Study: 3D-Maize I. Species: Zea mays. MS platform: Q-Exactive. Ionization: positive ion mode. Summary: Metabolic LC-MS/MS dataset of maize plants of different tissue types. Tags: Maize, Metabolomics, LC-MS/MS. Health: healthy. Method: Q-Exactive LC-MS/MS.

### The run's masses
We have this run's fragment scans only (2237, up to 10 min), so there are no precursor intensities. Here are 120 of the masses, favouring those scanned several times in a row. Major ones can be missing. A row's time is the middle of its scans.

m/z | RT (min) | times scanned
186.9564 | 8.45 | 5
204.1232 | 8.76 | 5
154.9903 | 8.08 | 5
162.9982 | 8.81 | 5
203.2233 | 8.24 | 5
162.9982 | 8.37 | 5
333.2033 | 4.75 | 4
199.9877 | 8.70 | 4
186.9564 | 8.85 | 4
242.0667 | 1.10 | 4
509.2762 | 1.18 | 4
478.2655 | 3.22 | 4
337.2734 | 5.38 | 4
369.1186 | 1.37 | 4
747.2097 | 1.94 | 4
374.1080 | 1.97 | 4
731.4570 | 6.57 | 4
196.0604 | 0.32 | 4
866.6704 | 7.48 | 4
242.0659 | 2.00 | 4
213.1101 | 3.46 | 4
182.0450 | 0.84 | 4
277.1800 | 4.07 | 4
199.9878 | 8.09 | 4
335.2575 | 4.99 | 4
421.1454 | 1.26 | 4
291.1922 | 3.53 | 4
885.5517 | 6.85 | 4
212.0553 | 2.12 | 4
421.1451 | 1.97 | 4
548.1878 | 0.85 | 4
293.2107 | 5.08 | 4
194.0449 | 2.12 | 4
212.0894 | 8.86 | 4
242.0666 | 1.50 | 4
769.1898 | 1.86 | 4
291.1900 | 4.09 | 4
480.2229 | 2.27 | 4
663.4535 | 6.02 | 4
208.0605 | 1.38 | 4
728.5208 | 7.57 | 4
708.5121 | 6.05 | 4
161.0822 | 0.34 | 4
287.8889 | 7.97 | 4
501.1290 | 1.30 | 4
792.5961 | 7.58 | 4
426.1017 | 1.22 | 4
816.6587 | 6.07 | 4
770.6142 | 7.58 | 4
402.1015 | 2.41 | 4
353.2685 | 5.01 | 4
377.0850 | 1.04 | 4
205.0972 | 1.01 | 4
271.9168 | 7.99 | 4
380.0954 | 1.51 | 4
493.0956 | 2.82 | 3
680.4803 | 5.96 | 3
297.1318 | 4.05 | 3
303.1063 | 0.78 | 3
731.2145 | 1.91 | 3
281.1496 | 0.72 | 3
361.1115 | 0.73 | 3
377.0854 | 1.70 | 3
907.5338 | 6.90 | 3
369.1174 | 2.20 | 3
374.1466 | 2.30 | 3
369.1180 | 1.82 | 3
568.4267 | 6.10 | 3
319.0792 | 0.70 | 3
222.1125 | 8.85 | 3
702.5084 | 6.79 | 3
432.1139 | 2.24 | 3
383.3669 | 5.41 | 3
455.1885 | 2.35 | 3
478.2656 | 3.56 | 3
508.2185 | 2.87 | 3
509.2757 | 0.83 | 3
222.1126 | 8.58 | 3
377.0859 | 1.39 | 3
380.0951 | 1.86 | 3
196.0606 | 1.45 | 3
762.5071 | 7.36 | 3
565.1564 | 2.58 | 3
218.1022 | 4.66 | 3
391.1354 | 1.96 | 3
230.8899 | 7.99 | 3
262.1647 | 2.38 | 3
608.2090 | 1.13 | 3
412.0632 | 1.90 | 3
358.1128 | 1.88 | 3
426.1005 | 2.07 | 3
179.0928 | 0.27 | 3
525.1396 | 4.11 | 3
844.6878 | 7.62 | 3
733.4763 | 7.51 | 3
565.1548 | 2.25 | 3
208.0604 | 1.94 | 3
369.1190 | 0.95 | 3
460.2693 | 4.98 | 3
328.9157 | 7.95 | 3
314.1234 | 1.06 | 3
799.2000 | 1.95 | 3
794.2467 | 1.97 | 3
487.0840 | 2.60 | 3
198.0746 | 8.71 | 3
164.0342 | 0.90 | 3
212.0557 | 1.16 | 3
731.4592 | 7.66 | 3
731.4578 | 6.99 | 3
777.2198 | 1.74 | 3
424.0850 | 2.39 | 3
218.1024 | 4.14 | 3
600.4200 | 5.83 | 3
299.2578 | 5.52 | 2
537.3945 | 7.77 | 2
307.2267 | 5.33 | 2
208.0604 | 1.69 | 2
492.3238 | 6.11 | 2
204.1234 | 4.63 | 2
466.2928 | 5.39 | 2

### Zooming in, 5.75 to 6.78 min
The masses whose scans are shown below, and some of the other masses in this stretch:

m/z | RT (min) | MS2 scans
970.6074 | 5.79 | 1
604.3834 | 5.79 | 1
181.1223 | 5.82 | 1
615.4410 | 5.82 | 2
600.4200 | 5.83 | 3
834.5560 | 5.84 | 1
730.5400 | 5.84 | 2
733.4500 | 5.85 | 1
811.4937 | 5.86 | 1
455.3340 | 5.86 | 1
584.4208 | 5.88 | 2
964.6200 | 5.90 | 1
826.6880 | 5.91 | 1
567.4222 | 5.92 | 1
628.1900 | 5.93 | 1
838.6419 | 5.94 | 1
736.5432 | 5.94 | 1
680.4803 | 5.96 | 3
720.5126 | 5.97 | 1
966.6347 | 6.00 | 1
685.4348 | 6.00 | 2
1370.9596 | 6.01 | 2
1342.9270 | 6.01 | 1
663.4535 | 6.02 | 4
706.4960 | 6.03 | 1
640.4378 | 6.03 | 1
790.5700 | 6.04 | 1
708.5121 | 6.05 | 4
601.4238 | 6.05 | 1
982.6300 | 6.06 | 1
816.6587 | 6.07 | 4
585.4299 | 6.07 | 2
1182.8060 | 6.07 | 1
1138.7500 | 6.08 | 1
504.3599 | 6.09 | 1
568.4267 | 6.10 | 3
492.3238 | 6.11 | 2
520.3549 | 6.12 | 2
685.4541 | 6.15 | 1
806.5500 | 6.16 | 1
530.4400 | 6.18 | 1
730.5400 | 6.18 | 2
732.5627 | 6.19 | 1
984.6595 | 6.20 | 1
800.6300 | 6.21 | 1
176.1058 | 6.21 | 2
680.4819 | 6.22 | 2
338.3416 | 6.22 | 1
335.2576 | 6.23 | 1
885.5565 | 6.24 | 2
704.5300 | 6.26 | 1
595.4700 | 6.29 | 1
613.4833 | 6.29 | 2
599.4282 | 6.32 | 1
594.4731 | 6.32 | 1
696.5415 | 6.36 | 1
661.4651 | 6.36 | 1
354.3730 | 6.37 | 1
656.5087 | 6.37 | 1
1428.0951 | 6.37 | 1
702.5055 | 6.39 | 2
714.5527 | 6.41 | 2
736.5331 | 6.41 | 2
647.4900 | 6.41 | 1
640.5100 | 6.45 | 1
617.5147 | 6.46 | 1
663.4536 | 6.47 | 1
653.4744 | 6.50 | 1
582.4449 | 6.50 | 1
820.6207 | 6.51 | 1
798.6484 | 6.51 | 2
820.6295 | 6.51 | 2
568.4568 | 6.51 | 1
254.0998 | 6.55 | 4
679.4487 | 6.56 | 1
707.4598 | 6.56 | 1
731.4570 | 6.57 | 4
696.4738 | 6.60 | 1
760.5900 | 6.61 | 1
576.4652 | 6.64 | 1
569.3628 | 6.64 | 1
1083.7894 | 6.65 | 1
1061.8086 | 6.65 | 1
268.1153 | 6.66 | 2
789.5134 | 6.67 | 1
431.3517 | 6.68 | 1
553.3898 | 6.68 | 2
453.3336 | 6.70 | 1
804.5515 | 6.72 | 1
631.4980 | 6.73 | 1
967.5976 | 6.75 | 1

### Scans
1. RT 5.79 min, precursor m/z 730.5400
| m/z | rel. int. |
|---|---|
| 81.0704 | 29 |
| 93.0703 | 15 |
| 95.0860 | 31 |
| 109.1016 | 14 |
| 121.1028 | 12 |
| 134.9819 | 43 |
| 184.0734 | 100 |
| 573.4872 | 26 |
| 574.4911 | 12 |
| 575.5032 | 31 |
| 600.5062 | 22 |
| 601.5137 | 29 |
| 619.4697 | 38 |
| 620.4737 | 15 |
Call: phosphatidylcholine; PC 32:2; C40H76NO8P; [M+H]+.
Peak assignments: m/z 81.0704 C6H9+ | m/z 93.0703 C7H9+ | m/z 95.0860 C7H11+ | m/z 109.1016 C8H13+ | m/z 184.0734 C5H15NO4P+ | m/z 573.4872 C37H65O4+ | m/z 575.5032 C37H67O4+ | m/z 619.4697 C34H68O7P+

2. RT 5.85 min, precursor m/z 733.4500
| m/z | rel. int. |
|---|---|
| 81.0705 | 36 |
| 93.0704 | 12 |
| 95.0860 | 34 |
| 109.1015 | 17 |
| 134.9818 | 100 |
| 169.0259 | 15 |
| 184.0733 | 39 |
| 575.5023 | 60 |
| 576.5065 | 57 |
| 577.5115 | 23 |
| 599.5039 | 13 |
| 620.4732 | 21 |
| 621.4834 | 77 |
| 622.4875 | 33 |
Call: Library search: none. No confident formula. Small ions: 109.1015 C8H13+, 95.0860 C7H11+, 93.0704 C7H9+, 81.0705 C6H9+.

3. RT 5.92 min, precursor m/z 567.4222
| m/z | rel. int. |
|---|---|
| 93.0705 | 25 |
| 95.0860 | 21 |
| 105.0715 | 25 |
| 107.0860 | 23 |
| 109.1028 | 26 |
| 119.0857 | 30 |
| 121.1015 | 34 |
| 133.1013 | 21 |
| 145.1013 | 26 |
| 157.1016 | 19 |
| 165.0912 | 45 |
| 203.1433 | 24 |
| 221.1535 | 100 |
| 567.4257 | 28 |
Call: Ion formula C40H55O2+; adduct and structure open.
Peak assignments: m/z 93.0705 C7H9+ | m/z 95.0860 C7H11+ | m/z 107.0860 C8H11+ | m/z 119.0857 C9H11+ | m/z 121.1015 C9H13+ | m/z 133.1013 C10H13+ | m/z 145.1013 C11H13+ | m/z 157.1016 C12H13+ | m/z 165.0912 C10H13O2+ | m/z 203.1433 C14H19O+ | m/z 221.1535 C14H21O2+ | m/z 567.4257 C40H55O2+ precursor

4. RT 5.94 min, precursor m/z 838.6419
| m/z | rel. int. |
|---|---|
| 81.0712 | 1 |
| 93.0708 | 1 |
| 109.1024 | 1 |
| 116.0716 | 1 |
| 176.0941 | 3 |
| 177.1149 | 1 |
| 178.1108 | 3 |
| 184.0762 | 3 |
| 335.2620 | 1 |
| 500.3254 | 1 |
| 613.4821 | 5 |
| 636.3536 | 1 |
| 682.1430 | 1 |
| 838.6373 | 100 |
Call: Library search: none. No confident formula. Small ions: 116.0716 C5H10NO2+, 93.0708 C7H9+.

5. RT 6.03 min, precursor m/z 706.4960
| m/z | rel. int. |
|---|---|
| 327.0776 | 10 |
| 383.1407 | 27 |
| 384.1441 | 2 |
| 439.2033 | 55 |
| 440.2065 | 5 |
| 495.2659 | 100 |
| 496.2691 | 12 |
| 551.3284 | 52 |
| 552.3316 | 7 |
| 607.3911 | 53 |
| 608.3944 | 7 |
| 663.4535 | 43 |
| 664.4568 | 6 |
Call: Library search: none. Formula candidates: C44H69NO4P+, score 0.14.

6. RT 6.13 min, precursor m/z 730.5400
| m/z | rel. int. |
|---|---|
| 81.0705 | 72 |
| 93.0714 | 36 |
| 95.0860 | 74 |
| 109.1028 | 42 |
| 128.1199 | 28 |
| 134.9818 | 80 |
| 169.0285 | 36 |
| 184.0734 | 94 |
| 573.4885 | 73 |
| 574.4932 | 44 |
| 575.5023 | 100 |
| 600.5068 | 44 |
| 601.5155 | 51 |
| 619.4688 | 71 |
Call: [M+H]+ of PC 32:2, C40H76NO8P (rule-based lipid annotation).
Peak assignments: m/z 81.0705 C6H9+ | m/z 95.0860 C7H11+ | m/z 184.0734 C5H15NO4P+ | m/z 573.4885 C37H65O4+ | m/z 575.5023 C37H67O4+ | m/z 619.4688 C34H68O7P+

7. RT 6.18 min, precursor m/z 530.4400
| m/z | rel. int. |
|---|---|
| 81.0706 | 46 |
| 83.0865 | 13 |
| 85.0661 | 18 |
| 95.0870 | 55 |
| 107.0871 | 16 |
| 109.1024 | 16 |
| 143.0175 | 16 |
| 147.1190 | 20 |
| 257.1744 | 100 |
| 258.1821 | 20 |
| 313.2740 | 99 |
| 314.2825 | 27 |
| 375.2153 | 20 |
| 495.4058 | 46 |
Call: Best ion formula, uncertain: C30H60NO6+.
Peak assignments: m/z 81.0706 C6H9+ | m/z 83.0865 C6H11+ | m/z 257.1744 C14H25O4+ | m/z 313.2740 C19H37O3+ | m/z 495.4058 C30H55O5+

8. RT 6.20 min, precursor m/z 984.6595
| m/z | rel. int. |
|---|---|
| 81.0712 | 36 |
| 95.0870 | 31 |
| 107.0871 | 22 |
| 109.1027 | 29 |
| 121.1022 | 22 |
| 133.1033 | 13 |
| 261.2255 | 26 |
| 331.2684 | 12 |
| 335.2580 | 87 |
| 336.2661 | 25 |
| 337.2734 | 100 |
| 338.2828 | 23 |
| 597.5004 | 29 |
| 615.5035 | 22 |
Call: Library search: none. No confident formula. Small ions: 121.1022 C9H13+.

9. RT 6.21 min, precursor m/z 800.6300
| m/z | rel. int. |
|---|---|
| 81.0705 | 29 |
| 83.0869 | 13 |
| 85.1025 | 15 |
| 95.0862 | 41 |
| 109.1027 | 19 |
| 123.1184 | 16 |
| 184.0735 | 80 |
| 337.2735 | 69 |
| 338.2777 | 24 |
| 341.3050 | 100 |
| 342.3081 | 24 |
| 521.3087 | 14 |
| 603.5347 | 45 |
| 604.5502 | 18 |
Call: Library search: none. No confident formula. Small ions: 95.0862 C7H11+, 81.0705 C6H9+.

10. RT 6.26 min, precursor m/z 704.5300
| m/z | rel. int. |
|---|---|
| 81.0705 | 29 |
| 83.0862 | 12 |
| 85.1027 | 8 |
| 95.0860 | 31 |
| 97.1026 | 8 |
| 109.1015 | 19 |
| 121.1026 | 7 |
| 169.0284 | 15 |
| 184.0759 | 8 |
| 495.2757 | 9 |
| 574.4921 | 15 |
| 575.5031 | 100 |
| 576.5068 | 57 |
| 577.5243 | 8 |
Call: Best ion formula, uncertain: C38H74NO10+. This spectrum alone may not be enough to confirm it.
Peak assignments: m/z 81.0705 C6H9+ | m/z 83.0862 C6H11+ | m/z 95.0860 C7H11+ | m/z 109.1015 C8H13+ | m/z 184.0759 C12H10NO+ | m/z 575.5031 C37H67O4+

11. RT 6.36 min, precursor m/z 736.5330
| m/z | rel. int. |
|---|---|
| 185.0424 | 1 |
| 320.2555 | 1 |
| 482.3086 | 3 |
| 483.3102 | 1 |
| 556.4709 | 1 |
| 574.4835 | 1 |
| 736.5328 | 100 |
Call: Ion C40H75NNaO9+, likely [M+Na]+ of C40H75NO9; structure open. Likely class: Sphingolipids.
Peak assignments: m/z 185.0424 C6H10NaO5+ | m/z 320.2555 C18H35NNaO2+ | m/z 482.3086 C24H45NNaO7+ | m/z 556.4709 C34H63NNaO3+ | m/z 736.5328 C40H75NNaO9+ precursor

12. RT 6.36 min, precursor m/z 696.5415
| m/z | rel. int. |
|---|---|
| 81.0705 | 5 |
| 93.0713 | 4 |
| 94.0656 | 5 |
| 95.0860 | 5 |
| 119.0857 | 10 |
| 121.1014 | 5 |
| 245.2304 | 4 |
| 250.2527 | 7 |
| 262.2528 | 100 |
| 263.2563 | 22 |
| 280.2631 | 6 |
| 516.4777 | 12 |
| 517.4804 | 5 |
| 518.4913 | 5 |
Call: Ion formula C40H74NO8+; adduct and structure open. Likely class: Sphingolipids.
Peak assignments: m/z 81.0705 C6H9+ | m/z 94.0656 C6H8N+ | m/z 95.0860 C7H11+ | m/z 119.0857 C9H11+ | m/z 121.1014 C9H13+ | m/z 250.2527 C17H32N+ | m/z 262.2528 C18H32N+ | m/z 280.2631 C18H34NO+ | m/z 516.4777 C34H62NO2+

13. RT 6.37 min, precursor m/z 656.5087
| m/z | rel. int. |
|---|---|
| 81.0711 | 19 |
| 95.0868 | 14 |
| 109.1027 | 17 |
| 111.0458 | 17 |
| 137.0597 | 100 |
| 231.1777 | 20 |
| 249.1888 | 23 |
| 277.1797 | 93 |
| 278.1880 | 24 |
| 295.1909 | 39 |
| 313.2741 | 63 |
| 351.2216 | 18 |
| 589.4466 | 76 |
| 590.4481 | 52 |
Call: Ion C37H70NO8+, likely [M+NH4]+ of C37H66O8; structure open.
Peak assignments: m/z 137.0597 C8H9O2+ | m/z 277.1797 C17H25O3+ | m/z 278.1880 C17H26O3+• | m/z 295.1909 C17H27O4+ | m/z 313.2741 C19H37O3+ | m/z 351.2216 C23H29NO2+• | m/z 589.4466 C36H61O6+

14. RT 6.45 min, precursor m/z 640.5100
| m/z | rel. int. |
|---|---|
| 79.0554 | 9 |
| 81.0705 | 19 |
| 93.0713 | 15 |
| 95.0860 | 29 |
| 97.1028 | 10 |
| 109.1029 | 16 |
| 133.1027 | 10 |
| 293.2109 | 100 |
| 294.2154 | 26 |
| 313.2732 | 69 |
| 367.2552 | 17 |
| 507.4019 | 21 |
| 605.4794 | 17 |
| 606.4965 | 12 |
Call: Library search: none. No confident formula. Small ions: 95.0860 C7H11+, 81.0705 C6H9+.

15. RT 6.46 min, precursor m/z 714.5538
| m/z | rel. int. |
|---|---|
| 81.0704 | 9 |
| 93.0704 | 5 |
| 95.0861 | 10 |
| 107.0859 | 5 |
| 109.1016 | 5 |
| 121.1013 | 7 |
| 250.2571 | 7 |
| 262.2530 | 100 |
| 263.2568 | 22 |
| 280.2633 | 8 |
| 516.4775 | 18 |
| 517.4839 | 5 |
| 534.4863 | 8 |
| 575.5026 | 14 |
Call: Comes out with scan 11, and together they fit one molecule, C40H75NO9, as [M+Na]+ there and [M+H]+ here. Tentatively the lipid HexCer 34:2;O3 (C40H75NO9, [M+H]+).
Peak assignments: m/z 81.0704 C6H9+ | m/z 93.0704 C7H9+ | m/z 95.0861 C7H11+ | m/z 107.0859 C8H11+ | m/z 109.1016 C8H13+ | m/z 121.1013 C9H13+ | m/z 262.2530 C18H32N+ | m/z 280.2633 C18H34NO+ | m/z 516.4775 C34H62NO2+ | m/z 517.4839 C31H65O5+ | m/z 575.5026 C37H67O4+

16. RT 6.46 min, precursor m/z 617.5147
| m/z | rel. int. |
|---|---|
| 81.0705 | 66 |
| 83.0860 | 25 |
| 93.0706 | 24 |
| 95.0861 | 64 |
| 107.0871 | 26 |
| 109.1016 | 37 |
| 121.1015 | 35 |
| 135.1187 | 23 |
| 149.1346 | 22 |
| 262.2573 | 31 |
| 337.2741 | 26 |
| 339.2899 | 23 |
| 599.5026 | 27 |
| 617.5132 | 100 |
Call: Best ion formula, uncertain: C39H69O5+.
Peak assignments: m/z 81.0705 C6H9+ | m/z 83.0860 C6H11+ | m/z 93.0706 C7H9+ | m/z 95.0861 C7H11+ | m/z 109.1016 C8H13+ | m/z 121.1015 C9H13+ | m/z 337.2741 C21H37O3+ | m/z 339.2899 C21H39O3+ | m/z 599.5026 C39H67O4+ | m/z 617.5132 C39H69O5+ precursor

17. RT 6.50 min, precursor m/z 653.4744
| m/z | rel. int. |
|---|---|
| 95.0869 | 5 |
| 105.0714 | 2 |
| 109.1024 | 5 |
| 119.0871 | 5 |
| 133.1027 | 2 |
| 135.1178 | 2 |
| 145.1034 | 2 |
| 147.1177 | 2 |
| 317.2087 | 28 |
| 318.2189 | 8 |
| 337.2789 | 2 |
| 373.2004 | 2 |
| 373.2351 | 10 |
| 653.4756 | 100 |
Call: Best ion formula, uncertain: C39H66NaO6+.
Peak assignments: m/z 109.1024 C8H13+ | m/z 135.1178 C10H15+ | m/z 147.1177 C11H15+ | m/z 317.2087 C18H30NaO3+ | m/z 318.2189 C20H30O3+• | m/z 373.2351 C21H34NaO4+ | m/z 653.4756 C39H66NaO6+ precursor

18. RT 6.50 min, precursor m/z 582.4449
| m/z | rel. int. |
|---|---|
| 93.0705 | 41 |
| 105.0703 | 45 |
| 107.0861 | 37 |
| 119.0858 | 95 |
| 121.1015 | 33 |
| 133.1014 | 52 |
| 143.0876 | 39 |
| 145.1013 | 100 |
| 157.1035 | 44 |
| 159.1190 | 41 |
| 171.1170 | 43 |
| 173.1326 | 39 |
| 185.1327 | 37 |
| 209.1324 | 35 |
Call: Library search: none. No confident formula. Small ions: 173.1326 C13H17+, 171.1170 C13H15+, 145.1013 C11H13+, 133.1014 C10H13+, 121.1015 C9H13+, 119.0858 C9H11+, 107.0861 C8H11+, 105.0703 C8H9+, 93.0705 C7H9+.

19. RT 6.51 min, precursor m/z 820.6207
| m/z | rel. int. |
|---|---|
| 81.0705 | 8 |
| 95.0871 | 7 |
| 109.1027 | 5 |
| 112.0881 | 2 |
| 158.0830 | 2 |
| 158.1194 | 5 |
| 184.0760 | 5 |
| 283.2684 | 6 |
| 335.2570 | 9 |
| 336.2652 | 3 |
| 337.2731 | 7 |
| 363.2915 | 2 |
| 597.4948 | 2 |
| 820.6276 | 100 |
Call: Best ion formula, uncertain: C48H87NO7P+. This scan alone may not settle the call.
Peak assignments: m/z 81.0705 C6H9+ | m/z 184.0760 C12H10NO+ | m/z 336.2652 C21H36O3+• | m/z 337.2731 C21H37O3+ | m/z 363.2915 C23H39O3+ | m/z 820.6276 C48H87NO7P+ precursor

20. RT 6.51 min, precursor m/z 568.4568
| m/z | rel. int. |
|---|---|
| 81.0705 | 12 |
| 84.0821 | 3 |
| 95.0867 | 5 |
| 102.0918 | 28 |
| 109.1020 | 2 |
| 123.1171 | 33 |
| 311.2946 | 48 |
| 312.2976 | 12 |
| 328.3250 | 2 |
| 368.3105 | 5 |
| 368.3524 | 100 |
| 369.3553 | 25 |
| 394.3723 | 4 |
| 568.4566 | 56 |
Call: Ion C33H62NO6+, likely [M+H]+ of C33H61NO6; structure open. Likely class: Fatty Acyls.
Structure candidates for C33H61NO6 [M+H]+, most likely first: CCCCCCCCCCCCCCCCCC(=O)OCCN1C(C)(C)CC(OC(=O)CCC(=O)O)CC1(C)C (in silico) (0.22) | none of these (0.78)
Peak assignments: m/z 81.0705 C6H9+ | m/z 102.0918 C5H12NO+ | m/z 123.1171 C9H15+ | m/z 311.2946 C20H39O2+ | m/z 368.3524 C23H46NO2+ | m/z 568.4566 C33H62NO6+ precursor

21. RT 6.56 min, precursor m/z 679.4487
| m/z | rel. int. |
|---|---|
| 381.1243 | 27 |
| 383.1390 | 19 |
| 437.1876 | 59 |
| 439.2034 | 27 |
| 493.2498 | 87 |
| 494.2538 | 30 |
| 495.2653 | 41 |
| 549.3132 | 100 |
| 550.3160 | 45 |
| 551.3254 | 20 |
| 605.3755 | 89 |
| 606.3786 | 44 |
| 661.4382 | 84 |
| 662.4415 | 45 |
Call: Ion C42H64O5P+, likely [M+H]+ of C42H63O5P; structure open. Likely class: Organic phosphoric acids and derivatives. This scan alone may not settle the call.
Peak assignments: m/z 381.1243 C22H22O4P+ | m/z 437.1876 C26H30O4P+ | m/z 439.2034 C26H32O4P+ | m/z 493.2498 C30H38O4P+ | m/z 495.2653 C30H40O4P+ | m/z 549.3132 C34H46O4P+ | m/z 605.3755 C38H54O4P+ | m/z 661.4382 C42H62O4P+

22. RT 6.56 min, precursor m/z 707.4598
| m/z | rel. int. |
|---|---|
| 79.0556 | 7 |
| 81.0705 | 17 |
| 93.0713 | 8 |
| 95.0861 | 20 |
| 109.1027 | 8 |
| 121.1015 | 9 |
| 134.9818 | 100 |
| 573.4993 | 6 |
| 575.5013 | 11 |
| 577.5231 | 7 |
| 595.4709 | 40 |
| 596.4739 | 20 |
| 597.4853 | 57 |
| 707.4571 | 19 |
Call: Best ion formula, uncertain: C38H69NaO8P+. This scan alone may not settle the call.
Structure candidates for C38H69O8P [M+Na]+, most likely first: CCC=CCC=CCC=CCCCCCCCC(=O)OC(COC(=O)CCCCCCCCCCCCCCC)COP(=O)(O)OC (0.11) | CCCC=CCC=CCCCCCCCC(=O)OC(COC(=O)CCCCCCCC=CCCCCCCCC)COP(=O)(O)OC (0.04) | CCC=CCC=CCC=CCCCCCCCCCC(=O)OC(COC(=O)CCCCCCCCCCCCC)COP(=O)(O)OC (0.04) | none of these (0.81)
Peak assignments: m/z 81.0705 C6H9+ | m/z 95.0861 C7H11+ | m/z 121.1015 C9H13+ | m/z 134.9818 CH5NaO4P+ | m/z 575.5013 C35H68NaO4+ | m/z 577.5231 C37H69O4+ | m/z 597.4853 C37H66NaO4+ | m/z 707.4571 C38H69NaO8P+ precursor

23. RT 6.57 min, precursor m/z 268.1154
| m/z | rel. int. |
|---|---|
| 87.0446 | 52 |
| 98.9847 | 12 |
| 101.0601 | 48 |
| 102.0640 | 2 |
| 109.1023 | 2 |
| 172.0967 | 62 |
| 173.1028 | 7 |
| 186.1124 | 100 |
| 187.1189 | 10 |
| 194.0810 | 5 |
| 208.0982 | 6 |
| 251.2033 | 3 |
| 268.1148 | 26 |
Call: Ion C11H19NNaO5+, likely [M+Na]+ of C11H19NO5; structure open. Likely class: Carboxylic acids and derivatives. This ion alone may not settle the call.
Peak assignments: m/z 87.0446 C4H7O2+ | m/z 101.0601 C5H9O2+ | m/z 172.0967 C8H14NO3+ | m/z 186.1124 C9H16NO3+ | m/z 194.0810 C10H12NO3+ | m/z 208.0982 C11H14NO3+ | m/z 268.1148 C11H19NNaO5+ precursor

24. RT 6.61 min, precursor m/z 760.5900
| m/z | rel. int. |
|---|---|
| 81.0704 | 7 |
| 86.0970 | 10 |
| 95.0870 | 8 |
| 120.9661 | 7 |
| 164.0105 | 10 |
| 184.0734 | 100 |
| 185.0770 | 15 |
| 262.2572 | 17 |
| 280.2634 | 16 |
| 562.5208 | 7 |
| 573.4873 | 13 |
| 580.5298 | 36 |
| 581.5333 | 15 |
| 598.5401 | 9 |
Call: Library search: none. No confident formula. Losses from the precursor: C6H12O6 to 580.5298. Small ions: 86.0970 C5H12N+, 81.0704 C6H9+.

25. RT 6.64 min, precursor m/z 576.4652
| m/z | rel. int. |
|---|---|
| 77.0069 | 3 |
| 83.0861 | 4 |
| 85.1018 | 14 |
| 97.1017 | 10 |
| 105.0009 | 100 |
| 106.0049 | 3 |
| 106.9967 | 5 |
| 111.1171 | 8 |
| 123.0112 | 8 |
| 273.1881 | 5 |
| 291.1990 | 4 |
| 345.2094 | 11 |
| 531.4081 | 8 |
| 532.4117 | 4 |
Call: Ion C32H66NO5S+, likely [M+NH4]+ of C32H62O5S; structure open. Likely class: Carboxylic acids and derivatives.
Structure candidates for C32H62O5S [M+NH4]+, most likely first: CCCCCCCCCCCCCCOC(=O)CCS(=O)CCC(=O)OCCCCCCCCCCCC (in silico) (0.19) | none of these (0.81)
Peak assignments: m/z 83.0861 C6H11+ | m/z 85.1018 C6H13+ | m/z 97.1017 C7H13+ | m/z 105.0009 C3H5O2S+ | m/z 111.1171 C8H15+ | m/z 123.0112 C3H7O3S+ | m/z 273.1881 C15H29O2S+ | m/z 531.4081 C30H59O5S+

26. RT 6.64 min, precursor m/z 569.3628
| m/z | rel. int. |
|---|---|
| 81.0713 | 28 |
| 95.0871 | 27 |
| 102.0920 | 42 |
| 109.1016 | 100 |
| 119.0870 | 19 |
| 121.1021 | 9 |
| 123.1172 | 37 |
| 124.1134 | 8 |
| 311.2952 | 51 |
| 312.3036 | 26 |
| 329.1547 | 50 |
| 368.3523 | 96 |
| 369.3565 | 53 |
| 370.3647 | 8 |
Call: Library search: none. No confident formula. Small ions: 123.1172 C9H15+, 121.1021 C9H13+, 109.1016 C8H13+, 102.0920 C5H12NO+.

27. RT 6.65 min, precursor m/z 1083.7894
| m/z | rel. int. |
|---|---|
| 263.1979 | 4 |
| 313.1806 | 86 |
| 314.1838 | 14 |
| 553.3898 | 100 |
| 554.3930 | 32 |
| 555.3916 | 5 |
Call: Best ion formula, uncertain: C60H116NaO10S2+. This ion alone may not settle the call. Much of the strong signal is not assigned to this ion.

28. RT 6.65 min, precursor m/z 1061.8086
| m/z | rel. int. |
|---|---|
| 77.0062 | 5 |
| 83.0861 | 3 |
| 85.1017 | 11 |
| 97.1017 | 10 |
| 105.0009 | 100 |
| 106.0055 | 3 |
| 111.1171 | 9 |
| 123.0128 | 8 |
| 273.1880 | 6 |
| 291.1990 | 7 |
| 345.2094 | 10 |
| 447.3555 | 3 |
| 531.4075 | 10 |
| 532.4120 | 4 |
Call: Best ion formula, uncertain: C60H117O10S2+.
Peak assignments: m/z 77.0062 C2H5OS+ | m/z 85.1017 C6H13+ | m/z 97.1017 C7H13+ | m/z 105.0009 C3H5O2S+ | m/z 111.1171 C8H15+ | m/z 273.1880 C15H29O2S+ | m/z 291.1990 C15H31O3S+ | m/z 345.2094 C18H33O4S+

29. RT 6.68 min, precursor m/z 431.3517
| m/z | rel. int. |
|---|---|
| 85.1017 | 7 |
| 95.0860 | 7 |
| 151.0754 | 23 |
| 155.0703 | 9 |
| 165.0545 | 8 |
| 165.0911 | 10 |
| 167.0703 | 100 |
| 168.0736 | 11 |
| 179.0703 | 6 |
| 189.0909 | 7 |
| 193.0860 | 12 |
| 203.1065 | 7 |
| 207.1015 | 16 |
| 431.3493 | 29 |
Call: Ion formula C28H47O3+; adduct and structure open.
Peak assignments: m/z 85.1017 C6H13+ | m/z 95.0860 C7H11+ | m/z 151.0754 C9H11O2+ | m/z 155.0703 C8H11O3+ | m/z 165.0545 C9H9O3+ | m/z 165.0911 C10H13O2+ | m/z 167.0703 C9H11O3+ | m/z 179.0703 C10H11O3+ | m/z 189.0909 C12H13O2+ | m/z 193.0860 C11H13O3+ | m/z 203.1065 C13H15O2+ | m/z 207.1015 C12H15O3+ | m/z 431.3493 C28H47O3+ precursor

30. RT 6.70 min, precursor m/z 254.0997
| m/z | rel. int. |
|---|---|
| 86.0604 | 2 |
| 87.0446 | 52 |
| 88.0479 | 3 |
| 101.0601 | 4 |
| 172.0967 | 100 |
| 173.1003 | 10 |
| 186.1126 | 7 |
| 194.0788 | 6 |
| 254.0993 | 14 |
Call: [M+Na]+ of C10H17NO5; best candidate, uncertain: 2-[acetyl(2-acetyloxyethyl)amino]ethyl acetate, CC(=O)OCCN(CCOC(C)=O)C(C)=O. Likely class: Carboxylic acids and derivatives.
Structure candidates for C10H17NO5 [M+Na]+, most likely first: 2-[acetyl(2-acetyloxyethyl)amino]ethyl acetate, CC(=O)OCCN(CCOC(C)=O)C(C)=O (0.65) | none of these (0.35)
Peak assignments: m/z 87.0446 C4H7O2+ | m/z 101.0601 C5H9O2+ | m/z 172.0967 C8H14NO3+ | m/z 186.1126 C9H16NO3+ | m/z 194.0788 C8H13NNaO3+ | m/z 254.0993 C10H17NNaO5+ precursor

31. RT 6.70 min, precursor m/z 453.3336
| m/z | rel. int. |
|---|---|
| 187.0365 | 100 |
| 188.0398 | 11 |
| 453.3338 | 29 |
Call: Best ion formula, uncertain: C28H46NaO3+.
Structure candidates for C28H46O3 [M+Na]+, most likely first: Cc1c(O)cc2c(c1C=O)OC(C)(CCCC(C)CCCC(C)CCCC(C)C)CC2 (0.11) | Cc1cc(O)c(C=O)c2c1OC(C)(CCCC(C)CCCC(C)CCCC(C)C)CC2 (0.10) | CC(=O)c1c(O)ccc2c1OC(C)(CCCC(C)CCCC(C)CCCC(C)C)CC2 (0.06) | CC(=O)c1cc2c(cc1O)OC(C)(CCCC(C)CCCC(C)CCCC(C)C)CC2 (0.04) | none of these (0.69)
Peak assignments: m/z 187.0365 C9H8NaO3+ | m/z 453.3338 C28H46NaO3+ precursor

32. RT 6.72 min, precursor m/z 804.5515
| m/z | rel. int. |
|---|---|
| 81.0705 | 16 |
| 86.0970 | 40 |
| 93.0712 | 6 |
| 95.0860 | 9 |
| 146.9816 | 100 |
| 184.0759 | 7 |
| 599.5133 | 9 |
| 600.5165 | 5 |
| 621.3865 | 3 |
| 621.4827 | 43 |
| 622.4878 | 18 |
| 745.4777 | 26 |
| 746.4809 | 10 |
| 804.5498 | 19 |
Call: Tentatively the lipid PC 36:4 (C44H80NO8P, [M+Na]+).
Peak assignments: m/z 81.0705 C6H9+ | m/z 86.0970 C5H12N+ | m/z 95.0860 C7H11+ | m/z 146.9816 C2H5NaO4P+ | m/z 184.0759 C12H10NO+ | m/z 600.5165 C42H66NO+ | m/z 745.4777 C41H71NaO8P+ | m/z 804.5498 C44H80NNaO8P+ precursor

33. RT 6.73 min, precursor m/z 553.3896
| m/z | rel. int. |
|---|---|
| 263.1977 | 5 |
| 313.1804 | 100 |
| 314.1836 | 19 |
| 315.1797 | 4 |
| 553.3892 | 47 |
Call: Ion C30H58NaO5S+, likely [M+Na]+ of C30H58O5S; structure open.
Structure candidates for C30H58O5S [M+Na]+, most likely first: Didodecyl 3,3'-sulphinylbispropionate, CCCCCCCCCCCCOC(=O)CC[S+]([O-])CCC(=O)OCCCCCCCCCCCC (0.37) | none of these (0.63)
Peak assignments: m/z 263.1977 C15H28NaO2+ | m/z 313.1804 C15H30NaO3S+ | m/z 553.3892 C30H58NaO5S+ precursor

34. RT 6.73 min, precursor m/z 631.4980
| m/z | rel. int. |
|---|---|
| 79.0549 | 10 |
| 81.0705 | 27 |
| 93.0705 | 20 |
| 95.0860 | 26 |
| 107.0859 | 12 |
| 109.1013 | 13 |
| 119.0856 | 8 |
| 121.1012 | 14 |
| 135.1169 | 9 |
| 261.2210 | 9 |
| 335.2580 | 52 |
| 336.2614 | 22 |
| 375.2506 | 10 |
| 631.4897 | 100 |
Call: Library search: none. No confident formula. Small ions: 135.1169 C10H15+, 121.1012 C9H13+, 119.0856 C9H11+, 109.1013 C8H13+, 107.0859 C8H11+, 95.0860 C7H11+, 93.0705 C7H9+, 81.0705 C6H9+, 79.0549 C6H7+.

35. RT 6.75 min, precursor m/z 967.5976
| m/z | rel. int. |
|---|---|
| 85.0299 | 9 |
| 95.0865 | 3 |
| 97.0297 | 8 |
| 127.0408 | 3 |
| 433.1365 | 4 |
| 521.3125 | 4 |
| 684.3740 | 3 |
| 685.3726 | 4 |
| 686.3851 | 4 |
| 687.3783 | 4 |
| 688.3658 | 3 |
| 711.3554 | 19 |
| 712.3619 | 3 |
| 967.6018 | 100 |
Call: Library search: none. No confident formula. Small ions: 95.0865 C7H11+.

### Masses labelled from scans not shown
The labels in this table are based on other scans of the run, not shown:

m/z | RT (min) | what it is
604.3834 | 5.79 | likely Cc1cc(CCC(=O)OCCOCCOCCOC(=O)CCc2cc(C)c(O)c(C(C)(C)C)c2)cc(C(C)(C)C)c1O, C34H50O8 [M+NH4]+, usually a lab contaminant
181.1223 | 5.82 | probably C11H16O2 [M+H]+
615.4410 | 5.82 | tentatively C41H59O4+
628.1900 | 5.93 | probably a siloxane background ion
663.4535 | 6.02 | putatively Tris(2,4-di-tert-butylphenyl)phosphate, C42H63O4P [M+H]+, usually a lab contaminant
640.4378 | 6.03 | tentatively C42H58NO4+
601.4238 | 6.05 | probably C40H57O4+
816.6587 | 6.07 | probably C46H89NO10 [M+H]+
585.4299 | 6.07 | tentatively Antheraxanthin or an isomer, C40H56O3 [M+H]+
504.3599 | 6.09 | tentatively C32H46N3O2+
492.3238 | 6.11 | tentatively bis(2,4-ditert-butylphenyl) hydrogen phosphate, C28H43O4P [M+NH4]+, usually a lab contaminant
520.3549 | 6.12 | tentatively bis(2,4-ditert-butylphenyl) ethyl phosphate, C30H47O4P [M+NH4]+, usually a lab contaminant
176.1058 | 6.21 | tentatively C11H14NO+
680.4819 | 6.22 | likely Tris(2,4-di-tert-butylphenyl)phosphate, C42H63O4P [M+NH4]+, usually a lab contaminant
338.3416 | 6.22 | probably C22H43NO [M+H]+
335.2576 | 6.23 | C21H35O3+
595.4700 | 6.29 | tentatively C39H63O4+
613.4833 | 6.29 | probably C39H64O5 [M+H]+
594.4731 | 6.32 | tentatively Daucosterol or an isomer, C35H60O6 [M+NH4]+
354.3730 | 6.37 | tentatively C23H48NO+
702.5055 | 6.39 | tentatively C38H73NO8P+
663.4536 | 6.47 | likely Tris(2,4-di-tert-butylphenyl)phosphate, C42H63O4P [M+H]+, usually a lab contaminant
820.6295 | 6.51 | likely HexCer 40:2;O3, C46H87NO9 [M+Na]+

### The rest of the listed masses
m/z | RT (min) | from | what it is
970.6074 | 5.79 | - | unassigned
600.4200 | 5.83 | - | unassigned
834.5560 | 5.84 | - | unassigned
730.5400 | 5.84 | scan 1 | PC 32:2, C40H76NO8P [M+H]+
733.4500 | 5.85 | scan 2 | unassigned
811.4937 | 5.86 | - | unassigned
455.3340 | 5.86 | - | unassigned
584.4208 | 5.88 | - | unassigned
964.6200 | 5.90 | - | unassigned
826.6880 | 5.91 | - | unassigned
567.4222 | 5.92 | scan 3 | C40H55O2+
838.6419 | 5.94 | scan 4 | unassigned
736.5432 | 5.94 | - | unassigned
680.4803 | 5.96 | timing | probably [M+NH4]+ of the molecule that gives 663.4535 (putatively Tris(2,4-di-tert-butylphenyl)phosphate), usually a lab contaminant
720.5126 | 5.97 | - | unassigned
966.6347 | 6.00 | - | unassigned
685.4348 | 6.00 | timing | probably [M+Na]+ of the molecule that gives 663.4535 (putatively Tris(2,4-di-tert-butylphenyl)phosphate), usually a lab contaminant
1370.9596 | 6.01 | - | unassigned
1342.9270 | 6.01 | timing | probably [2M+NH4]+ of the molecule that gives 663.4535 (putatively Tris(2,4-di-tert-butylphenyl)phosphate), usually a lab contaminant
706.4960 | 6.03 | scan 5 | unassigned
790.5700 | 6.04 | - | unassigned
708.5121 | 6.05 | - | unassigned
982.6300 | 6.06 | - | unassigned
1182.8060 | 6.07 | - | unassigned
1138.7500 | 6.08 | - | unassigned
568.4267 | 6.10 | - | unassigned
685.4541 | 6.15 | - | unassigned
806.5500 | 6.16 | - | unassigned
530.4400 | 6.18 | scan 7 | tentatively C30H60NO6+
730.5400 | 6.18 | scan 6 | PC 32:2, C40H76NO8P [M+H]+
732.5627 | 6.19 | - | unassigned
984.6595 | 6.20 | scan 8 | unassigned
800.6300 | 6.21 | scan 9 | unassigned
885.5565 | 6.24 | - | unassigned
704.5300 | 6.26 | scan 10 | tentatively C38H74NO10+
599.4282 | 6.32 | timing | probably [M+Na]+ of the molecule that gives 594.4731 (tentatively Daucosterol or an isomer)
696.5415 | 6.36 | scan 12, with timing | probably [M+H-H2O]+ of the molecule that gives 714.5527 (tentatively HexCer 34:2;O3)
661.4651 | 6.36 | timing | probably [M+Na]+ of the molecule that gives 656.5087 (C37H66O8)
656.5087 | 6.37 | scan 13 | probably C37H66O8 [M+NH4]+
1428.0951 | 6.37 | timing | probably [2M+H]+ of the molecule that gives 714.5527 (tentatively HexCer 34:2;O3)
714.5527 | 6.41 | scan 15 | tentatively HexCer 34:2;O3, C40H75NO9 [M+H]+
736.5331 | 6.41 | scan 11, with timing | probably [M+Na]+ of the molecule that gives 714.5527 (tentatively HexCer 34:2;O3)
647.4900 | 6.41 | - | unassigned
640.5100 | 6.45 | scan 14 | unassigned
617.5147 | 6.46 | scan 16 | tentatively C39H69O5+
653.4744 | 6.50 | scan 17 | tentatively C39H66NaO6+
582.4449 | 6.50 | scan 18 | unassigned
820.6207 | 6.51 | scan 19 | tentatively C48H87NO7P+
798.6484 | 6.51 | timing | probably [M+H]+ of the molecule that gives 820.6295 (likely HexCer 40:2;O3)
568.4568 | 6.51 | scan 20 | probably C33H61NO6 [M+H]+
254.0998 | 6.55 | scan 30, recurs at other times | tentatively 2-[acetyl(2-acetyloxyethyl)amino]ethyl acetate, C10H17NO5 [M+Na]+, usually a lab contaminant (perhaps background, or a peak's tail)
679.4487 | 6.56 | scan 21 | probably C42H63O5P [M+H]+
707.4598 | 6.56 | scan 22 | tentatively C38H69NaO8P+
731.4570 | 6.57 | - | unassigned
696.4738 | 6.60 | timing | probably [M+NH4]+ of the molecule that gives 679.4487 (C42H63O5P)
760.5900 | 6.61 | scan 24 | unassigned
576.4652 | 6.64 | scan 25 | probably C32H62O5S [M+NH4]+
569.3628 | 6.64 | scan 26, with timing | probably [M+K]+ of the molecule that gives 553.3898 (C30H58O5S)
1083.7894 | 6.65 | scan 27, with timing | probably [2M+Na]+ of the molecule that gives 553.3898 (C30H58O5S)
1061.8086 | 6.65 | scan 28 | tentatively C60H117O10S2+
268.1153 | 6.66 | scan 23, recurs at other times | probably C11H19NO5 [M+Na]+ (perhaps background, or a peak's tail)
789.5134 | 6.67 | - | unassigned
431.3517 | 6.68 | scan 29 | C28H47O3+
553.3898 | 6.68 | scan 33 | probably C30H58O5S [M+Na]+
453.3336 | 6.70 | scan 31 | tentatively C28H46NaO3+
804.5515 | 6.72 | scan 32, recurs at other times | tentatively PC 36:4, C44H80NO8P [M+Na]+ (perhaps background, or a peak's tail)
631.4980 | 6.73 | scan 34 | unassigned
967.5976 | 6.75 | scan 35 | unassigned

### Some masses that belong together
- At 6.02 min, 4 masses probably come from one molecule, putatively Tris(2,4-di-tert-butylphenyl)phosphate (C42H63O4P), usually a lab contaminant: 663.4535 [M+H]+, 685.4348 [M+Na]+, 680.4803 [M+NH4]+ and 1342.9270 [2M+NH4]+.
- At 6.32 min, 2 masses probably come from one molecule, tentatively Daucosterol or an isomer (C35H60O6): 594.4731 [M+NH4]+ and 599.4282 [M+Na]+.
- At 6.37 min, 2 masses probably come from one molecule, C37H66O8: 656.5087 [M+NH4]+ and 661.4651 [M+Na]+.
- At 6.41 min, 4 masses probably come from one molecule, tentatively HexCer 34:2;O3 (C40H75NO9): 714.5527 [M+H]+, 736.5331 [M+Na]+, 696.5415 [M+H-H2O]+ and 1428.0951 [2M+H]+.
- At 6.51 min, 2 masses probably come from one molecule, likely HexCer 40:2;O3 (C46H87NO9): 820.6295 [M+Na]+ and 798.6484 [M+H]+.
- At 6.56 min, 2 masses probably come from one molecule, C42H63O5P: 679.4487 [M+H]+ and 696.4738 [M+NH4]+.
- At 6.68 min, 3 masses probably come from one molecule, C30H58O5S: 553.3898 [M+Na]+, 569.3628 [M+K]+ and 1083.7894 [2M+Na]+.